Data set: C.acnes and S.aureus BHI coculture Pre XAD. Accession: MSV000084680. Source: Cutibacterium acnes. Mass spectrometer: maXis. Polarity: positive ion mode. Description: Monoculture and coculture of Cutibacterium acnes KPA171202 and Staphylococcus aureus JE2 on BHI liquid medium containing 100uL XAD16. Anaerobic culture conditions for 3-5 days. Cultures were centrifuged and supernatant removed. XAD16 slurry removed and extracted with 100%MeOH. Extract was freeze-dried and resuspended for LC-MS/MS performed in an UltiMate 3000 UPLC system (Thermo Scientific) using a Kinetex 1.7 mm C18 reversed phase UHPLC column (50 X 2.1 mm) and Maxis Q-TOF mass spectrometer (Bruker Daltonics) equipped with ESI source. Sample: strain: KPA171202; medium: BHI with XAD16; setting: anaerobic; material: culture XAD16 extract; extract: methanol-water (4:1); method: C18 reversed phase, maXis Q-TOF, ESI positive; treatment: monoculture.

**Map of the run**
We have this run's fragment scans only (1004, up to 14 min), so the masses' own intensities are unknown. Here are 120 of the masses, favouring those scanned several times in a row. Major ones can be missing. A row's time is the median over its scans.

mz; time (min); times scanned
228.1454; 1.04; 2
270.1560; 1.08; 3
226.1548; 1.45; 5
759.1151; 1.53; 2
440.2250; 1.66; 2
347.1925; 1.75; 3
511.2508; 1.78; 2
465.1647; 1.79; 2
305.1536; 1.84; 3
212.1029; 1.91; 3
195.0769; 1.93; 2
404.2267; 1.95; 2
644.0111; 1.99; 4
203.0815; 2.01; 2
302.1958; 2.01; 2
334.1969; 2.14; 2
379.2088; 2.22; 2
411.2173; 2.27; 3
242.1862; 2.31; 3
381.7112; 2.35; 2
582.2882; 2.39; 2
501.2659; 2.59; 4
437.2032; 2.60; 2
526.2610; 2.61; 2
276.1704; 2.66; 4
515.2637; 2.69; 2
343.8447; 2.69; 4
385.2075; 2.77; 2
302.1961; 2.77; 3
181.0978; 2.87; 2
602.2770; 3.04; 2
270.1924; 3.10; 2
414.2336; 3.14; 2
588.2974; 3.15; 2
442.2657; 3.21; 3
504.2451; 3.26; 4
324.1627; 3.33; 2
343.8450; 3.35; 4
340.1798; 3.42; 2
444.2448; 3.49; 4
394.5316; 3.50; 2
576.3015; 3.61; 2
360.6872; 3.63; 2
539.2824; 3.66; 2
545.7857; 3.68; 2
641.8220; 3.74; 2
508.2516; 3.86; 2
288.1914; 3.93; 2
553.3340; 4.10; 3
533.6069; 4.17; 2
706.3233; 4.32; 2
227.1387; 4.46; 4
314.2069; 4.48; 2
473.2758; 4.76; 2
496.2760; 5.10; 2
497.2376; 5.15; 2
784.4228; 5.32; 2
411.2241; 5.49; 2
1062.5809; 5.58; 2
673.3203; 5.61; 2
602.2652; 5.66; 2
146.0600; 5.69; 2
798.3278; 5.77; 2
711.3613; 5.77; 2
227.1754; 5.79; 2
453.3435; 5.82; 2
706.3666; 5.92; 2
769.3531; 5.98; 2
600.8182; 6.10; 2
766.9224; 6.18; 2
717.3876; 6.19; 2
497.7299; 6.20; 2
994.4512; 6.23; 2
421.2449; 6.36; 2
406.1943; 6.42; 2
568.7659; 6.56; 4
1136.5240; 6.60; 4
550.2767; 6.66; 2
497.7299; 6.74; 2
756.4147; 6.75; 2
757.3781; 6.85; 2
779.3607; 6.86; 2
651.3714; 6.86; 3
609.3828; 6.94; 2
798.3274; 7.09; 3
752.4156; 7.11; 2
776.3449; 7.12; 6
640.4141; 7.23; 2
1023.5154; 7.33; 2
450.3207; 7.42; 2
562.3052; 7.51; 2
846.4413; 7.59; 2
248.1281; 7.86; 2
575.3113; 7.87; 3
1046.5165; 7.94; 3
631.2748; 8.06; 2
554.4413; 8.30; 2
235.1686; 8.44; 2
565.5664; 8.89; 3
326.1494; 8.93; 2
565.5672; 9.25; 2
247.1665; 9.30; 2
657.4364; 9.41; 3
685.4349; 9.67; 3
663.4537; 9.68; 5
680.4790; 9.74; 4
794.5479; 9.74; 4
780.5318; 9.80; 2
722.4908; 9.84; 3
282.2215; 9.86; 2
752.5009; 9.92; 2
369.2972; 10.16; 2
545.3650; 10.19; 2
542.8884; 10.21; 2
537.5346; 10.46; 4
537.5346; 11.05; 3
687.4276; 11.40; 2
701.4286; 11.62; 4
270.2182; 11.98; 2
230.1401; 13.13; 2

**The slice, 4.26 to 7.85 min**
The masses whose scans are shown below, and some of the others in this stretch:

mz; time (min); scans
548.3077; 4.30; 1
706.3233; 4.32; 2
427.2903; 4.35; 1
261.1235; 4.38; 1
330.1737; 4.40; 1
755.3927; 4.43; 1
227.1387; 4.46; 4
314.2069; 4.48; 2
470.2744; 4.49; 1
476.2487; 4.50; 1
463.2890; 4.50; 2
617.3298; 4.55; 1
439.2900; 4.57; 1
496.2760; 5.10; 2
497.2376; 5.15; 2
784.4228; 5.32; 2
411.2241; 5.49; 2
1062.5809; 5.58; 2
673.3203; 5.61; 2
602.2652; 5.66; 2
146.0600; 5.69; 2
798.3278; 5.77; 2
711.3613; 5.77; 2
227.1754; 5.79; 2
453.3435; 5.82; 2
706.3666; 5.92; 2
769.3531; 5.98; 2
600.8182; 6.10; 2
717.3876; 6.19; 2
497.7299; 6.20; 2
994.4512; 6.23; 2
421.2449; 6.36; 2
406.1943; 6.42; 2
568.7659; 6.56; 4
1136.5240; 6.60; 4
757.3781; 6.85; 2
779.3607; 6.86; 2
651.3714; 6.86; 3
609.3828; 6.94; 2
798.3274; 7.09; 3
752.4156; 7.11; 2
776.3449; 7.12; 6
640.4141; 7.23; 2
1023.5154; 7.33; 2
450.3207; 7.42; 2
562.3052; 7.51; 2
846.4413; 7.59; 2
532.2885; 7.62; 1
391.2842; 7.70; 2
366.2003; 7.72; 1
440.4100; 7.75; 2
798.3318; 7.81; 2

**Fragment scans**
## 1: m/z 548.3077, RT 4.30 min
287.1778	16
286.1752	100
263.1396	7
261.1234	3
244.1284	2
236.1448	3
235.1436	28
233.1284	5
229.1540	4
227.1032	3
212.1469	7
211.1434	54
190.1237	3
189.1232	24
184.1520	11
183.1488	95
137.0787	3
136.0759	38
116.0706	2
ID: Ion formula C27H42N5O7+; adduct and structure open. Class: Polypeptides.
Fragment ions: 136.0759 = C8H10NO+ | 183.1488 = C10H19N2O+ | 189.1232 = C8H17N2O3+ | 211.1434 = C11H19N2O2+ | 233.1284 = C13H17N2O2+ | 235.1436 = C13H19N2O2+ | 286.1752 = C13H24N3O4+

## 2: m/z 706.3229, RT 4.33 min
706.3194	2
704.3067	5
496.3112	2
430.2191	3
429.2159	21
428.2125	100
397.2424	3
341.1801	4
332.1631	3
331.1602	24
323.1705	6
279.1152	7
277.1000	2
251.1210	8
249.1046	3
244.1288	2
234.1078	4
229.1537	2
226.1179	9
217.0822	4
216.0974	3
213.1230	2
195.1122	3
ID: Likely formula C32H47N7O9S ([M+H]+, ion C32H48N7O9S+). Class: Polypeptides.
Ranked candidates for C32H47N7O9S [M+H]+: 0.21 CSCCC(N)C(=O)NC(Cc1ccccc1)C(=O)N1CCCC1C(=O)N1CCCC1C(=O)NC(CCC(N)=O)C(=O)NC(CO)C(=O)O (in silico) | 0.79 not listed
Fragment ions: 226.1179 = C10H16N3O3+ | 234.1078 = C8H16N3O5+ | 251.1210 = C13H19N2OS+ | 331.1602 = C13H23N4O6+ | 428.2125 = C18H30N5O7+ | 706.3194 = precursor

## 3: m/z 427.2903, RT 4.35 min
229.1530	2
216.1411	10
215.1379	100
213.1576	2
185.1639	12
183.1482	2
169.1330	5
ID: Likely formula C21H38N4O5 ([M+H]+, ion C21H39N4O5+).
Fragment ions: 169.1330 = C9H17N2O+ | 185.1639 = C10H21N2O+ | 215.1379 = C10H19N2O3+

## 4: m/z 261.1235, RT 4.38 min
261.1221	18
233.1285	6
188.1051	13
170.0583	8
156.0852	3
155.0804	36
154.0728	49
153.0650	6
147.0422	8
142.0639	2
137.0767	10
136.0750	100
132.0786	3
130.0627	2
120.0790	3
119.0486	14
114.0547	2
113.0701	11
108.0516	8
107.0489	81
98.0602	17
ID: [M+H]+ of C14H16N2O3. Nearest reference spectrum cyclo(tyrosyl-prolyl), O=C1C(Cc2ccc(O)cc2)N=C(O)C2CCCN12; the fit is partial, so an isomer is as likely.
Fragment ions: 98.0602 = C5H8NO+ | 107.0489 = C7H7O+ | 113.0701 = C5H9N2O+ | 114.0547 = C5H8NO2+ | 119.0486 = C8H7O+ | 136.0750 = C8H10NO+ | 153.0650 = C7H9N2O2+ | 154.0728 = C7H10N2O2+• | 155.0804 = C7H11N2O2+ | 233.1285 = C13H17N2O2+ | 261.1221 = precursor

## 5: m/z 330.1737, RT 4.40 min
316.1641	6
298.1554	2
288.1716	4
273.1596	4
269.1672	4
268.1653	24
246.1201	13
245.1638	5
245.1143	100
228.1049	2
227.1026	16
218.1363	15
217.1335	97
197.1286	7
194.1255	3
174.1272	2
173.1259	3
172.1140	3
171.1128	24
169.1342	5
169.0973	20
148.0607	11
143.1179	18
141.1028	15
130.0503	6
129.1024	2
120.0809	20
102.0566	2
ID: Low-mass fragments fit 143.1179 C7H15N2O+, 130.0503 C5H8NO3+, 120.0809 C8H10N+. Commonly read as 120.0809 (phenylalanine immonium), though other structures fit.

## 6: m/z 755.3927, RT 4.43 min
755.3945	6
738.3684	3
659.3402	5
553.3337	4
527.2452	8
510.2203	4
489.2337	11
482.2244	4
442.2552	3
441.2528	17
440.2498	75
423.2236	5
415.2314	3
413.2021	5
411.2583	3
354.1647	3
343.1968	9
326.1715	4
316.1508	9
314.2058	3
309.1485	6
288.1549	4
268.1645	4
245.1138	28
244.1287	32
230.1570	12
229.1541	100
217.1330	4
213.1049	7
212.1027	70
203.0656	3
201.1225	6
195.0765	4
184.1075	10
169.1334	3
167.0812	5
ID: Likely formula C33H54N8O12 ([M+H]+, ion C33H55N8O12+).
Fragment ions: 167.0812 = C8H11N2O2+ | 184.1075 = C8H14N3O2+ | 201.1225 = C9H17N2O3+ | 212.1027 = C9H14N3O3+ | 229.1541 = C11H21N2O3+ | 245.1138 = C11H13N6O+ | 309.1485 = C20H21O3+ | 423.2236 = C20H31N4O6+ | 482.2244 = C21H32N5O8+ | 659.3402 = C32H47N6O9+ | 755.3945 = precursor

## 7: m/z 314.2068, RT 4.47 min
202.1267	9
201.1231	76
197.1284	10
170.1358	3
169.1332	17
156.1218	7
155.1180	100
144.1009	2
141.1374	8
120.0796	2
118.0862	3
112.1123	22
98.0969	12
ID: Likely formula C15H27N3O4 ([M+H]+, ion C15H28N3O4+).
Fragment ions: 98.0969 = C6H12N+ | 112.1123 = C7H14N+ | 141.1374 = C8H17N2+ | 155.1180 = C8H15N2O+ | 169.1332 = C9H17N2O+ | 197.1284 = C10H17N2O2+ | 201.1231 = C9H17N2O3+

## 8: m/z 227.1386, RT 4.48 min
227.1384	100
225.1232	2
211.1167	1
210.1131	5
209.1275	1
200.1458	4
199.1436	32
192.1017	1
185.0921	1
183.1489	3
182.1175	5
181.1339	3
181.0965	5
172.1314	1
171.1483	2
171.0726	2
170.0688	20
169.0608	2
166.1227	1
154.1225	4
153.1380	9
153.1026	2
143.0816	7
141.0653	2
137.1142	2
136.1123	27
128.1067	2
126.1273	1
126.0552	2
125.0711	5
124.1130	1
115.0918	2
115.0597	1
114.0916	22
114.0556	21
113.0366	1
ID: Ion formula C11H19N2O3+; adduct and structure open.
Fragment ions: 114.0556 = C5H8NO2+ | 114.0916 = C6H12NO+ | 125.0711 = C6H9N2O+ | 126.0552 = C6H8NO2+ | 128.1067 = C7H14NO+ | 136.1123 = C9H14N+ | 141.0653 = C6H9N2O2+ | 143.0816 = C6H11N2O2+ | 153.1026 = C8H13N2O+ | 153.1380 = C9H17N2+ | 154.1225 = C9H16NO+ | 166.1227 = C10H16NO+ | 169.0608 = C7H9N2O3+ | 170.0688 = C7H10N2O3+• | 171.1483 = C9H19N2O+ | 181.0965 = C9H13N2O2+ | 181.1339 = C10H17N2O+ | 182.1175 = C10H16NO2+ | 183.1489 = C10H19N2O+ | 185.0921 = C8H13N2O3+ | 199.1436 = C10H19N2O2+ | 227.1384 = precursor

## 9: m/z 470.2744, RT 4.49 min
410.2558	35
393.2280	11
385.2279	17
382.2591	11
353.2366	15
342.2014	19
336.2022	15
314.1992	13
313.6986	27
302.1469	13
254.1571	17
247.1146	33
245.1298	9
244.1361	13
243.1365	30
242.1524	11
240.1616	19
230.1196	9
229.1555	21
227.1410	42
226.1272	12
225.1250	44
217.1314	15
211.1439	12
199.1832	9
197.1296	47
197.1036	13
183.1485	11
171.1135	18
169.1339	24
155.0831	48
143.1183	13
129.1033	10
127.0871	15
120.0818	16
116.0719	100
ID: Low-mass fragments fit 169.1339 C9H17N2O+, 143.1183 C7H15N2O+.

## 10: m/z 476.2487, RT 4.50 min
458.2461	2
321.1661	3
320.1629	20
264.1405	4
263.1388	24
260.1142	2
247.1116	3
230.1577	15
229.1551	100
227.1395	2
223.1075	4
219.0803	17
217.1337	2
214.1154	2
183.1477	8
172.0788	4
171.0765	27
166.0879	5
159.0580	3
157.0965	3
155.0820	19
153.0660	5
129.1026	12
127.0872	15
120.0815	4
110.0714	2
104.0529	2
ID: Ion formula probably C23H34N5O6+.
Fragment ions: 127.0872 = C6H11N2O+ | 129.1026 = C6H13N2O+ | 153.0660 = C7H9N2O2+ | 155.0820 = C7H11N2O2+ | 171.0765 = C7H11N2O3+ | 219.0803 = C16H11O+ | 229.1551 = C11H21N2O3+ | 263.1388 = C14H19N2O3+ | 320.1629 = C21H22NO2+

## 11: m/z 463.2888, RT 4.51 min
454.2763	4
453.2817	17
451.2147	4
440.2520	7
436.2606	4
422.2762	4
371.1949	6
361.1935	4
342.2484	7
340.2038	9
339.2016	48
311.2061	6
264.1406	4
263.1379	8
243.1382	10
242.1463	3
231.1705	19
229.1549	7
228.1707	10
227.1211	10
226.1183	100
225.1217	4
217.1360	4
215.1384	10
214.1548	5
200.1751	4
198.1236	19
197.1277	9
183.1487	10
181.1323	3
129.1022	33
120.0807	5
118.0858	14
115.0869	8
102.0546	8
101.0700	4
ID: Low-mass fragments fit 129.1022 C6H13N2O+, 120.0807 C8H10N+, 118.0858 C5H12NO2+, 115.0869 C5H11N2O+, 102.0546 C4H8NO2+.

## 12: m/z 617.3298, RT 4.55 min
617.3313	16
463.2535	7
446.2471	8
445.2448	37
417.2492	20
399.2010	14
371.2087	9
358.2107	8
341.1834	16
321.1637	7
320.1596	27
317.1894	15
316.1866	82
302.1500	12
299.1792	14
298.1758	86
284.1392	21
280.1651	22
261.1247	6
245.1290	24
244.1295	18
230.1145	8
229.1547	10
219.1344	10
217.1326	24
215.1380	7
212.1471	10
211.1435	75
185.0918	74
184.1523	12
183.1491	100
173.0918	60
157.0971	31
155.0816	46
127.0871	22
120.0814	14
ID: Ion formula C30H45N6O8+; adduct and structure open.
Fragment ions: 120.0814 = C8H10N+ | 127.0871 = C6H11N2O+ | 155.0816 = C7H11N2O2+ | 157.0971 = C7H13N2O2+ | 173.0918 = C7H13N2O3+ | 183.1491 = C10H19N2O+ | 185.0918 = C8H13N2O3+ | 211.1435 = C11H19N2O2+ | 215.1380 = C10H19N2O3+ | 217.1326 = C13H17N2O+ | 229.1547 = C11H21N2O3+ | 244.1295 = C10H18N3O4+ | 245.1290 = C14H17N2O2+ | 280.1651 = C14H22N3O3+ | 284.1392 = C16H18N3O2+ | 298.1758 = C14H24N3O4+ | 302.1500 = C16H20N3O3+ | 316.1866 = C14H26N3O5+ | 320.1596 = C16H22N3O4+ | 358.2107 = C20H28N3O3+ | 463.2535 = C23H35N4O6+ | 617.3313 = precursor

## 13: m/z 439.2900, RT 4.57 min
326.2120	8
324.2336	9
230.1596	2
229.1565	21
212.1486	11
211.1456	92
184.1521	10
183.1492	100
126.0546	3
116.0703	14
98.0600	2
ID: Likely formula C22H38N4O5 ([M+H]+, ion C22H39N4O5+). Class: Polypeptides.
Ranked candidates for C22H38N4O5 [M+H]+: 0.07 CC(C)CC(N)C(=O)N1CCCC1C(=O)NC(CC(C)C)C(=O)N1CCCC1C(=O)O (in silico) | 0.04 CCC(C)C(N)C(=O)N1CCCC1C(=O)NC(CC(C)C)C(=O)N1CCCC1C(=O)O (in silico) | 0.03 CCC(C)C(NC(=O)C1CCCN1C(=O)C(N)CC(C)C)C(=O)N1CCCC1C(=O)O (in silico) | 0.86 not listed
Fragment ions: 116.0703 = C5H10NO2+ | 183.1492 = C10H19N2O+ | 229.1565 = C14H19N3+• | 326.2120 = C21H28NO2+

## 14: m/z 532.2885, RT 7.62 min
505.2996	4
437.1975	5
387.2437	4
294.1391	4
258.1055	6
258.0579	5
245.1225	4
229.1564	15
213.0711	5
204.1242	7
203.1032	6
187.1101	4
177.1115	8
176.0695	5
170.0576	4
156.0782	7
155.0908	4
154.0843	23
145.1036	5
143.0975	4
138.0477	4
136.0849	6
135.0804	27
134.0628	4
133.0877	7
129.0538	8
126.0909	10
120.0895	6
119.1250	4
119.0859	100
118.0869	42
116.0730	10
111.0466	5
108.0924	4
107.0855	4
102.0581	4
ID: Low-mass fragments fit 135.0804 C9H11O+, 126.0909 C7H12NO+, 119.0859 C9H11+.

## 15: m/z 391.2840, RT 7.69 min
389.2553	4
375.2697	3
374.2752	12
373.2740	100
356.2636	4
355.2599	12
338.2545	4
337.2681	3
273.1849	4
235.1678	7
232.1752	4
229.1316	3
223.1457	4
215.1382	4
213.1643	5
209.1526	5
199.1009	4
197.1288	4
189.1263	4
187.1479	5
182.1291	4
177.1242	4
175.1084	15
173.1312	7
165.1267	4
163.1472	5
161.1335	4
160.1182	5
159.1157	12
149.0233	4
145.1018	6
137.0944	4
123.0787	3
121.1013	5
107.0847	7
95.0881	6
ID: [M+H]+ of C24H38O4; a weak lead is CC(CCC(=O)O)C1CCC2C3CC(=O)C4CC(O)CCC4(C)C3CCC12C or something close to it.
Ranked candidates for C24H38O4 [M+H]+: 0.26 CC(CCC(=O)O)C1CCC2C3CC(=O)C4CC(O)CCC4(C)C3CCC12C | 0.06 3a,7k-chenodeoxy-cholic-acid, CC(CCC(=O)O)C1CCC2C3C(=O)CC4CC(O)CCC4(C)C3CCC12C | 0.04 3beta-Hydroxy-11-oxo-5beta-cholan-24-oic Acid, CC(CCC(=O)O)C1CCC2C3CCC4CC(O)CCC4(C)C3C(=O)CC12C | 0.64 not listed
Fragment ions: 107.0847 = C8H11+ | 121.1013 = C9H13+ | 159.1157 = C12H15+ | 163.1472 = C12H19+ | 173.1312 = C13H17+ | 187.1479 = C14H19+ | 209.1526 = C13H21O2+ | 235.1678 = C15H23O2+ | 273.1849 = C18H25O2+ | 373.2740 = C24H37O3+

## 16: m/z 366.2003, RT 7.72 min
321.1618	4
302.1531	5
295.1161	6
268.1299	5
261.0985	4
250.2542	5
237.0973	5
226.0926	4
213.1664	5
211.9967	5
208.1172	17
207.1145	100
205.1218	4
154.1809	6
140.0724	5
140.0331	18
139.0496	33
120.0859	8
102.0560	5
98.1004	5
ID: Ion formula probably C18H28N3O5+. A better scan would help confirm this.

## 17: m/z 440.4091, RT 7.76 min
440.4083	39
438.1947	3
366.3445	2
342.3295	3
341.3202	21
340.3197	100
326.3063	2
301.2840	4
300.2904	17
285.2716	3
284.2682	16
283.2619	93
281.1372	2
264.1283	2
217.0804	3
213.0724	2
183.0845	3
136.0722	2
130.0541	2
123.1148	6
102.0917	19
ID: Likely formula C27H53NO3 ([M+H]+, ion C27H54NO3+). A better scan would help confirm this.
Ranked candidates for C27H53NO3 [M+H]+: 0.18 CCCCCCCCCCCCCCCC(=O)OCCN1C(C)(C)CC(O)CC1(C)C (in silico) | 0.82 not listed
Fragment ions: 102.0917 = C5H12NO+ | 283.2619 = C18H35O2+ | 340.3197 = C21H42NO2+ | 440.4083 = precursor

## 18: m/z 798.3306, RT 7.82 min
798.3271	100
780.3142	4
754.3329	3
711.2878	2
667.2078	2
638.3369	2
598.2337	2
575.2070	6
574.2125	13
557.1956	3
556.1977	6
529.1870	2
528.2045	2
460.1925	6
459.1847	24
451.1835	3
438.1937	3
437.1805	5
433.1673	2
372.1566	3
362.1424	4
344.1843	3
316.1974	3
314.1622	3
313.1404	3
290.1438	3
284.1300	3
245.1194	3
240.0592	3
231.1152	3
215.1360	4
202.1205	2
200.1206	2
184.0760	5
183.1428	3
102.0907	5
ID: Likely formula C35H49N7O13 ([M+Na]+, ion C35H49N7NaO13+). Another ion of the same compound would help confirm this.
Fragment ions: 102.0907 = C5H12NO+ | 184.0760 = C12H10NO+ | 202.1205 = C11H17NNaO+ | 215.1360 = C8H20N2NaO3+ | 231.1152 = C18H15+ | 314.1622 = C19H21N3Na+ | 754.3329 = C34H49N7NaO11+ | 780.3142 = C35H47N7NaO12+ | 798.3271 = precursor

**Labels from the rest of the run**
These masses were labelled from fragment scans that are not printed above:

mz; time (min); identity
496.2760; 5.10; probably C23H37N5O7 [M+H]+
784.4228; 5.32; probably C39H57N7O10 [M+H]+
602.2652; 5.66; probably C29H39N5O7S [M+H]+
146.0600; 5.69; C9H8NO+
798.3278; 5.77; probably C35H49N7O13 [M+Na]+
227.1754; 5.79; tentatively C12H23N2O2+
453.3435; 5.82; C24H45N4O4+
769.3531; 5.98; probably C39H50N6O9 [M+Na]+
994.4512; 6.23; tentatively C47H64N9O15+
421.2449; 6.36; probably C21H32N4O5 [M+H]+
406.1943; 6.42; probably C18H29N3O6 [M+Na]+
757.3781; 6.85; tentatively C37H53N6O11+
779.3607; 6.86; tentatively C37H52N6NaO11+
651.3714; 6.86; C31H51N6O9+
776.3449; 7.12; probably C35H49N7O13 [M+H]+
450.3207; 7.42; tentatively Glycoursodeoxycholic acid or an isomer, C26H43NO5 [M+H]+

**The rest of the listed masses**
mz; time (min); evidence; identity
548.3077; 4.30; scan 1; C27H42N5O7+
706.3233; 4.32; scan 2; probably C32H47N7O9S [M+H]+
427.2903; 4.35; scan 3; probably C21H38N4O5 [M+H]+
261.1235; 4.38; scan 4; tentatively cyclo(tyrosyl-prolyl) or an isomer, C14H16N2O3 [M+H]+
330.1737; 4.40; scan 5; unlabelled
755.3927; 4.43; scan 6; probably C33H54N8O12 [M+H]+
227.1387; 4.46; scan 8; C11H19N2O3+
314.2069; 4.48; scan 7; probably C15H27N3O4 [M+H]+
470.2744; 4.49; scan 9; unlabelled
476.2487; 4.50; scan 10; tentatively C23H34N5O6+
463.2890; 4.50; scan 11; unlabelled
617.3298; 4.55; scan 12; C30H45N6O8+
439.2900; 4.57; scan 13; probably C22H38N4O5 [M+H]+
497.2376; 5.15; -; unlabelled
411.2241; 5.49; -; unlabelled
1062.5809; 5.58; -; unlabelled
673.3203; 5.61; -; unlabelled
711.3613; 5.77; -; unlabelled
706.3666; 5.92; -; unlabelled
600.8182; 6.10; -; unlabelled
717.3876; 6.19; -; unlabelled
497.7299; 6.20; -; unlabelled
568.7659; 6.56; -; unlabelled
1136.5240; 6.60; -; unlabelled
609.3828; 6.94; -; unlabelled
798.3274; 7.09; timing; probably [M+Na]+ of the molecule that gives 776.3449 (C35H49N7O13)
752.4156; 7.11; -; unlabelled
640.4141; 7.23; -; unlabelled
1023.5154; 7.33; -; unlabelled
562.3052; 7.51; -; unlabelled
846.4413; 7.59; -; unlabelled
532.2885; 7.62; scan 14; unlabelled
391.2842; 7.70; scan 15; tentatively CC(CCC(=O)O)C1CCC2C3CC(=O)C4CC(O)CCC4(C)C3CCC12C or an isomer, C24H38O4 [M+H]+
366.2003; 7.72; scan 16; tentatively C18H28N3O5+
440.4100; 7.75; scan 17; probably C27H53NO3 [M+H]+
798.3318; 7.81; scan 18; probably C35H49N7O13 [M+Na]+

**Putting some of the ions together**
- At 7.12 min, 2 masses probably come from one molecule, C35H49N7O13: 776.3449 [M+H]+ and 798.3274 [M+Na]+.